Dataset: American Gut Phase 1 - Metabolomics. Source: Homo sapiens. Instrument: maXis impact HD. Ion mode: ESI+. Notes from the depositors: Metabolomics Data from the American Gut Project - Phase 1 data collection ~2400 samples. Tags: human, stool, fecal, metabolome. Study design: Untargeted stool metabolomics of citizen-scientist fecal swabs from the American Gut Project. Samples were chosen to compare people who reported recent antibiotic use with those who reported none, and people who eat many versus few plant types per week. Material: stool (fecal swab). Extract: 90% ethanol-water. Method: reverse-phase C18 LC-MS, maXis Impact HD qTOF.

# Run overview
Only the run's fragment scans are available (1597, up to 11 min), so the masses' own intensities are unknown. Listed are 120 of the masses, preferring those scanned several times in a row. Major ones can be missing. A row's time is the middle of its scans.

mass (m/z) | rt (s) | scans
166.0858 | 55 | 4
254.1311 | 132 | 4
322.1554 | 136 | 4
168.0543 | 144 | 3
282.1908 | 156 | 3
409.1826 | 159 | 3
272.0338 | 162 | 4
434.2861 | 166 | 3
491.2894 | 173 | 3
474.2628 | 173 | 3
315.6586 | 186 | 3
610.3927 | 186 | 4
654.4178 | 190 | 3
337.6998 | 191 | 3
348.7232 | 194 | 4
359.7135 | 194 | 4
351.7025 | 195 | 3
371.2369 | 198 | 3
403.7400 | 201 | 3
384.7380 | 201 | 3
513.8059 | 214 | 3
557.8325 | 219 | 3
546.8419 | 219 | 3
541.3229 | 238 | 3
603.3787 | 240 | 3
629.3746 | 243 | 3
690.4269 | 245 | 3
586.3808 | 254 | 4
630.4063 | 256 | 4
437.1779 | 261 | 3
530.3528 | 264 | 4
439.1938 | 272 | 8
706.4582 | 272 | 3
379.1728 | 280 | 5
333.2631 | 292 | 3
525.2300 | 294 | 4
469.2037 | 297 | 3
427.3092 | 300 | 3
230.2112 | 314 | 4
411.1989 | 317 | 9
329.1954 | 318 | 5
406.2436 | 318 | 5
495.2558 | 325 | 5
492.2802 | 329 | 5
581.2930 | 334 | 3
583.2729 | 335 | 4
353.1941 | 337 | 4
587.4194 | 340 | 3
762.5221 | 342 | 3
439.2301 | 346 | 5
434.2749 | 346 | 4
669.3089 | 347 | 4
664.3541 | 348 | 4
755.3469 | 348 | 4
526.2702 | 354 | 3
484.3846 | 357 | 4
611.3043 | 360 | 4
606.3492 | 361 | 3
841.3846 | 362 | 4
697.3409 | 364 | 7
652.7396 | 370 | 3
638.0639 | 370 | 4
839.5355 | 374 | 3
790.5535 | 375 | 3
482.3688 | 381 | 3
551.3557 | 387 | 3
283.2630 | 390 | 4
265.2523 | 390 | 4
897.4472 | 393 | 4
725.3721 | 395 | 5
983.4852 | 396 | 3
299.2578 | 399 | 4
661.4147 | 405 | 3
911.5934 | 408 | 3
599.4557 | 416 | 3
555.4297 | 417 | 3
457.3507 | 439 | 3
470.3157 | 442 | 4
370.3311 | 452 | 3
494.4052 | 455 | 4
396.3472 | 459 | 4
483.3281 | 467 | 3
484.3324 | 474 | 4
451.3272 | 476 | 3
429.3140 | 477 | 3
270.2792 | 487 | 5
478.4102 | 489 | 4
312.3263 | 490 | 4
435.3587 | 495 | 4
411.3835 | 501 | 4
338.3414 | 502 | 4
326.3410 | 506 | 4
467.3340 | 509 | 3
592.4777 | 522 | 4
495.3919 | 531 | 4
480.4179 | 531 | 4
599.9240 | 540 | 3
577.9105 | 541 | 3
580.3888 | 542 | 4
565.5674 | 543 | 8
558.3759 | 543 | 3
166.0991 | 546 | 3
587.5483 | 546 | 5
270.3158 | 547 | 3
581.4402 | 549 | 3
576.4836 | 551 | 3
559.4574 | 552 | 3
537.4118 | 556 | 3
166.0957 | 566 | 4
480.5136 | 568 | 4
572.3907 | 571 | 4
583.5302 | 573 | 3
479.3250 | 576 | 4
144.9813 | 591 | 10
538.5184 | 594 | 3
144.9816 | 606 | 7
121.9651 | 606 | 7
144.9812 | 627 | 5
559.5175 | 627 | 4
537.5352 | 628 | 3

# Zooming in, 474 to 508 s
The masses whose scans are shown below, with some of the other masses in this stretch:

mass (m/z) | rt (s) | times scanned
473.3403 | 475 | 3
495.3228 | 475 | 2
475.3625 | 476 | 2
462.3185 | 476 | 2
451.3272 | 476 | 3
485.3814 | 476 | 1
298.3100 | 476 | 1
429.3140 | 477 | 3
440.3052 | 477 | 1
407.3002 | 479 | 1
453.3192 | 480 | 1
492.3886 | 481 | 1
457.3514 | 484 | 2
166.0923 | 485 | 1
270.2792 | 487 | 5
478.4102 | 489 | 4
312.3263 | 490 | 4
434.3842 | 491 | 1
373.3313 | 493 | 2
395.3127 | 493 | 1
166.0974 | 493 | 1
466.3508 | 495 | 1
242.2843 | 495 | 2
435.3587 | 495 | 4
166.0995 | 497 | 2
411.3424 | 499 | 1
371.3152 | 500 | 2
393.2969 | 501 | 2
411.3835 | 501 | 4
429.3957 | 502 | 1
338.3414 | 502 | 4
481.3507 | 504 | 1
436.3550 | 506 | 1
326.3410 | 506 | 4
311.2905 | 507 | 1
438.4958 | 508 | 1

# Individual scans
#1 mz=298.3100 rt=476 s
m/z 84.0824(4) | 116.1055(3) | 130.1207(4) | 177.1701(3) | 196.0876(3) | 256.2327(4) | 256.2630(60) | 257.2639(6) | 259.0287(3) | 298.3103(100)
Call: [M+H]+ of C19H39NO; a weak lead is N-ethylheptadecanamide, CCCCCCCCCCCCCCCCC(=O)NCC or something close to it. Estimated probability 0.50. Class: Fatty Acyls. This scan alone may not settle the call.
Peak assignments:
256.2630 C16H34NO+ loss of C3H6
298.3103 C19H40NO+ precursor

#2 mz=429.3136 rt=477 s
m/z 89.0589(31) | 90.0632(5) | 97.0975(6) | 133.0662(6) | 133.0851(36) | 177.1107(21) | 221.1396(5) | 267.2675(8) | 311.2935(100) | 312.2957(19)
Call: Best ion formula, uncertain: C26H41N2O3+. This scan alone may not settle the call.

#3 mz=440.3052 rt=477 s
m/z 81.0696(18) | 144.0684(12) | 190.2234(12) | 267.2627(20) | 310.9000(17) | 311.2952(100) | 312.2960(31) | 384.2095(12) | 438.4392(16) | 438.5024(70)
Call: Small ions: 81.0696 C6H9+.

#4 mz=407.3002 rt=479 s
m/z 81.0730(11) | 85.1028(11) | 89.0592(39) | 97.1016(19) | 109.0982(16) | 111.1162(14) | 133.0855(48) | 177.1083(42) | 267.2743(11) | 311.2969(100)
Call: C21H43O7+; most likely C21H42O7 as [M+H]+. No structure assigned.

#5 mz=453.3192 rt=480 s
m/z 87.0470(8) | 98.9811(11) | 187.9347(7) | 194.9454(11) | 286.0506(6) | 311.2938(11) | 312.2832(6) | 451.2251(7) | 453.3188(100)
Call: Best ion formula, uncertain: C26H45O6+. This scan alone may not settle the call.

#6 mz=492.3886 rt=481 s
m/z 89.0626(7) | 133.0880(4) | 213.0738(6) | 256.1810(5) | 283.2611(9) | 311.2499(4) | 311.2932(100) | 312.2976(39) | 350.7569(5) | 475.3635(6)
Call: Best ion formula, uncertain: C26H54NO7+. Another ion of the same compound would help confirm this. Estimated probability 0.80.
Peak assignments:
283.2611 C18H35O2+
311.2932 C20H39O2+
475.3635 C26H51O7+ loss of NH3

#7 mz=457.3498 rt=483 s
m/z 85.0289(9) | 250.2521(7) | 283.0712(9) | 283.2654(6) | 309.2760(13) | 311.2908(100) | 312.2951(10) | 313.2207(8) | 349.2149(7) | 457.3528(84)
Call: Best ion formula, uncertain: C26H49O6+. This scan alone may not settle the call. Some main peaks are unassigned, so the spectrum may be mixed.

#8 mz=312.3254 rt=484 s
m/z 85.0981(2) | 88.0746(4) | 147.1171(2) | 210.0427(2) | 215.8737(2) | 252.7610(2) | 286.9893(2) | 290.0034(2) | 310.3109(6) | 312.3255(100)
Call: Best ion formula, uncertain: C20H42NO+.

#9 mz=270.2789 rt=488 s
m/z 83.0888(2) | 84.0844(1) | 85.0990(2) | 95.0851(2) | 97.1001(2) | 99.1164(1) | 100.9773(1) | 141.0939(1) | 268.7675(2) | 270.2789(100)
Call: Ion formula C17H36NO+; adduct and structure open.

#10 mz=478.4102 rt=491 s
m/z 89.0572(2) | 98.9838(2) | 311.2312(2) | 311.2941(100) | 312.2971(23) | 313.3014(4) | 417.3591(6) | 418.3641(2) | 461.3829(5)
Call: Ion formula C26H56NO6+; adduct and structure open. Some main peaks are unassigned, so the spectrum may be mixed.

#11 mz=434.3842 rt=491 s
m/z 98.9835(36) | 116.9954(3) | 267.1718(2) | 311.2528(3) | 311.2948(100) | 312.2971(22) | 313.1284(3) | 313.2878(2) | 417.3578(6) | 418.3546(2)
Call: Ion formula C24H52NO5+; adduct and structure open. Some main peaks are unassigned, so the spectrum may be mixed.

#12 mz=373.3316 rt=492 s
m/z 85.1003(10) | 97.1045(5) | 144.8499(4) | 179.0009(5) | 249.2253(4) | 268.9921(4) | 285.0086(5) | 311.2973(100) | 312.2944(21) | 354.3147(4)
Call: Best ion formula, uncertain: C22H45O4+. This scan alone may not settle the call.

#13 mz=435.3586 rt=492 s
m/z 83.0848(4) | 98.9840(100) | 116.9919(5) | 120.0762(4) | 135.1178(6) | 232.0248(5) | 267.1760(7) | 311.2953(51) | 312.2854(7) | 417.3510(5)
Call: [M+H]+ of C24H51O4P; a weak lead is didodecyl hydrogen phosphate, CCCCCCCCCCCCOP(=O)(O)OCCCCCCCCCCCC or something close to it. Estimated probability 0.61. Class: Organic phosphoric acids and derivatives.
Peak assignments:
83.0848 C6H11+
98.9840 H4O4P+
417.3510 C24H50O3P+ loss of H2O

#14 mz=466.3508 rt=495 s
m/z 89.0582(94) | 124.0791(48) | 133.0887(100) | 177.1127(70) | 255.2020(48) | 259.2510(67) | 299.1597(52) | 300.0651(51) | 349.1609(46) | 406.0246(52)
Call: Best ion formula, uncertain: C27H48NO5+. This scan alone may not settle the call.

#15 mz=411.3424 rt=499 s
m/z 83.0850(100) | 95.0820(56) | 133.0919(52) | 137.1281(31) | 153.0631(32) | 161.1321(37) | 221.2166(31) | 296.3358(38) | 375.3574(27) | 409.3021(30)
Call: Small ions: 161.1321 C12H17+, 83.0850 C6H11+.

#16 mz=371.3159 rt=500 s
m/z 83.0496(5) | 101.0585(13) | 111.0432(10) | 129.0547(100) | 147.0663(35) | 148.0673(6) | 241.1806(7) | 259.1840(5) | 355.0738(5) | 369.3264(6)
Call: Ion formula C22H43O4+; adduct and structure open. This scan alone may not settle the call. Estimated probability 0.96.
Peak assignments:
83.0496 C5H7O+
101.0585 C5H9O2+
111.0432 C6H7O2+
129.0547 C6H9O3+
241.1806 C14H25O3+

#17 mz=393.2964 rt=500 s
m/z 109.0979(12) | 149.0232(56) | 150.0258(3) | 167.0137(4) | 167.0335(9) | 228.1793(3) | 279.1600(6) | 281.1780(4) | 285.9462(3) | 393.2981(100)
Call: Best ion formula, uncertain: C22H42NaO4+. This scan alone may not settle the call.

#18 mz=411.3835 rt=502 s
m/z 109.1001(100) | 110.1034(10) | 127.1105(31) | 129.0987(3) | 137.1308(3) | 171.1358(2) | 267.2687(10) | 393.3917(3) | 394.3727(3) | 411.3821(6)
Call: C26H51O3+; most likely C26H50O3 as [M+H]+. No structure assigned. This scan alone may not settle the call. Estimated probability 0.76.
Chance of each structure for C26H50O3 [M+H]+:
4-(oxolan-2-yl)butan-2-yl octadecanoate, CCCCCCCCCCCCCCCCCC(=O)OC(C)CCC1CCCO1 0.13
octyl (Z,12R)-12-hydroxyoctadec-9-enoate, CCCCCCCCOC(=O)CCCCCCCC=CCC(O)CCCCCC 0.03
other 0.84
Peak assignments:
109.1001 C8H13+
127.1105 C8H15O+
267.2687 C18H35O+
411.3821 C26H51O3+ precursor

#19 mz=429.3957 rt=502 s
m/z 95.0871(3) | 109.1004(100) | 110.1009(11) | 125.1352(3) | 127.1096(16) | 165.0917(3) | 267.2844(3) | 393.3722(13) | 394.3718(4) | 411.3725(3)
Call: Ion formula C26H53O4+; adduct and structure open. This scan alone may not settle the call. Estimated probability 0.91.
Peak assignments:
109.1004 C8H13+
393.3722 C26H49O2+ loss of 2 H2O

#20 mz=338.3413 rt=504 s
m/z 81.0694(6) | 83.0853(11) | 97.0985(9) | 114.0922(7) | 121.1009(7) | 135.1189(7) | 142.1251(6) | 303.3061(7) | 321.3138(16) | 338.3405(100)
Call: C22H44NO+; most likely C22H43NO as [M+H]+. No structure assigned.

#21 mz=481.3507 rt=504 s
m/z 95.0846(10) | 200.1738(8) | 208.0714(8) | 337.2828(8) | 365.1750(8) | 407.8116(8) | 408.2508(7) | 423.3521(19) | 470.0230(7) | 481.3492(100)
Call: Ion formula C26H50NaO6+; adduct and structure open. Another ion of the same compound would help confirm this.

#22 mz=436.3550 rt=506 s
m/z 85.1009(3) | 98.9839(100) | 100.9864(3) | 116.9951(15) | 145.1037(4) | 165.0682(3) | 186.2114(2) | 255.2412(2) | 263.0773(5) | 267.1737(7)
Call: Formula candidates: C23H51NO4P+ 0.23.

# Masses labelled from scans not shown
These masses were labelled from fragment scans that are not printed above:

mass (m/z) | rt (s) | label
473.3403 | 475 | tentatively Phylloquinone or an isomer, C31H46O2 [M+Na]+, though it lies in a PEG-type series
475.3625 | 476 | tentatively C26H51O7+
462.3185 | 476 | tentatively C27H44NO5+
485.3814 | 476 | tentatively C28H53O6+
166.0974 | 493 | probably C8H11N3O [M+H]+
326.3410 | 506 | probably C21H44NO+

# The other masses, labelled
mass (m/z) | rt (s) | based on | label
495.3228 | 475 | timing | probably [M+2Na-H]+ of the molecule that gives 473.3403 (tentatively Phylloquinone or an isomer), though it lies in a PEG-type series
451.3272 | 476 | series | likely a PEG-type polymer or detergent, one of a series with steps of C2H4O
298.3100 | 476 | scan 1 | tentatively N-ethylheptadecanamide or an isomer, C19H39NO [M+H]+, usually a lab contaminant
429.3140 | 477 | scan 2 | tentatively C26H41N2O3+
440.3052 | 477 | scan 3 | unlabelled
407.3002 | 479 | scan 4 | probably C21H42O7 [M+H]+, in a PEG-type series, so probably a contaminant
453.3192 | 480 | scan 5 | tentatively C26H45O6+
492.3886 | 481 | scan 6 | tentatively C26H54NO7+
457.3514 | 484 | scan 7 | tentatively C26H49O6+ (the spectrum may be mixed)
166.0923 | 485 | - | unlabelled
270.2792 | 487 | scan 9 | probably C17H36NO+
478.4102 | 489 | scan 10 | probably C26H56NO6+ (the spectrum may be mixed)
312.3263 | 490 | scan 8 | tentatively C20H42NO+
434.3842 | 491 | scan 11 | probably C24H52NO5+ (the spectrum may be mixed)
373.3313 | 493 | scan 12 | tentatively C22H45O4+
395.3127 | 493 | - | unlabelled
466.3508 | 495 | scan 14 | tentatively C27H48NO5+
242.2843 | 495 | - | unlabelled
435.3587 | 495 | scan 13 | tentatively didodecyl hydrogen phosphate or an isomer, C24H51O4P [M+H]+, usually a lab contaminant
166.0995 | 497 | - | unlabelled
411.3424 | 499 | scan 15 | unlabelled
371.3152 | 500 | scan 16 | probably C22H43O4+
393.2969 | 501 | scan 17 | tentatively C22H42NaO4+
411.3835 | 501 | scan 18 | probably C26H50O3 [M+H]+
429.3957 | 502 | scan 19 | probably C26H53O4+
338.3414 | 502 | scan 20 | probably C22H43NO [M+H]+
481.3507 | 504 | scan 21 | probably C26H50NaO6+
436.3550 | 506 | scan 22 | unlabelled
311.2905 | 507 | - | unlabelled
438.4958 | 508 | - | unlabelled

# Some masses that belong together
- At 475 s, 2 masses probably come from one molecule, tentatively Phylloquinone or an isomer (C31H46O2), though it lies in a PEG-type series: 473.3403 [M+Na]+ and 495.3228 [M+2Na-H]+.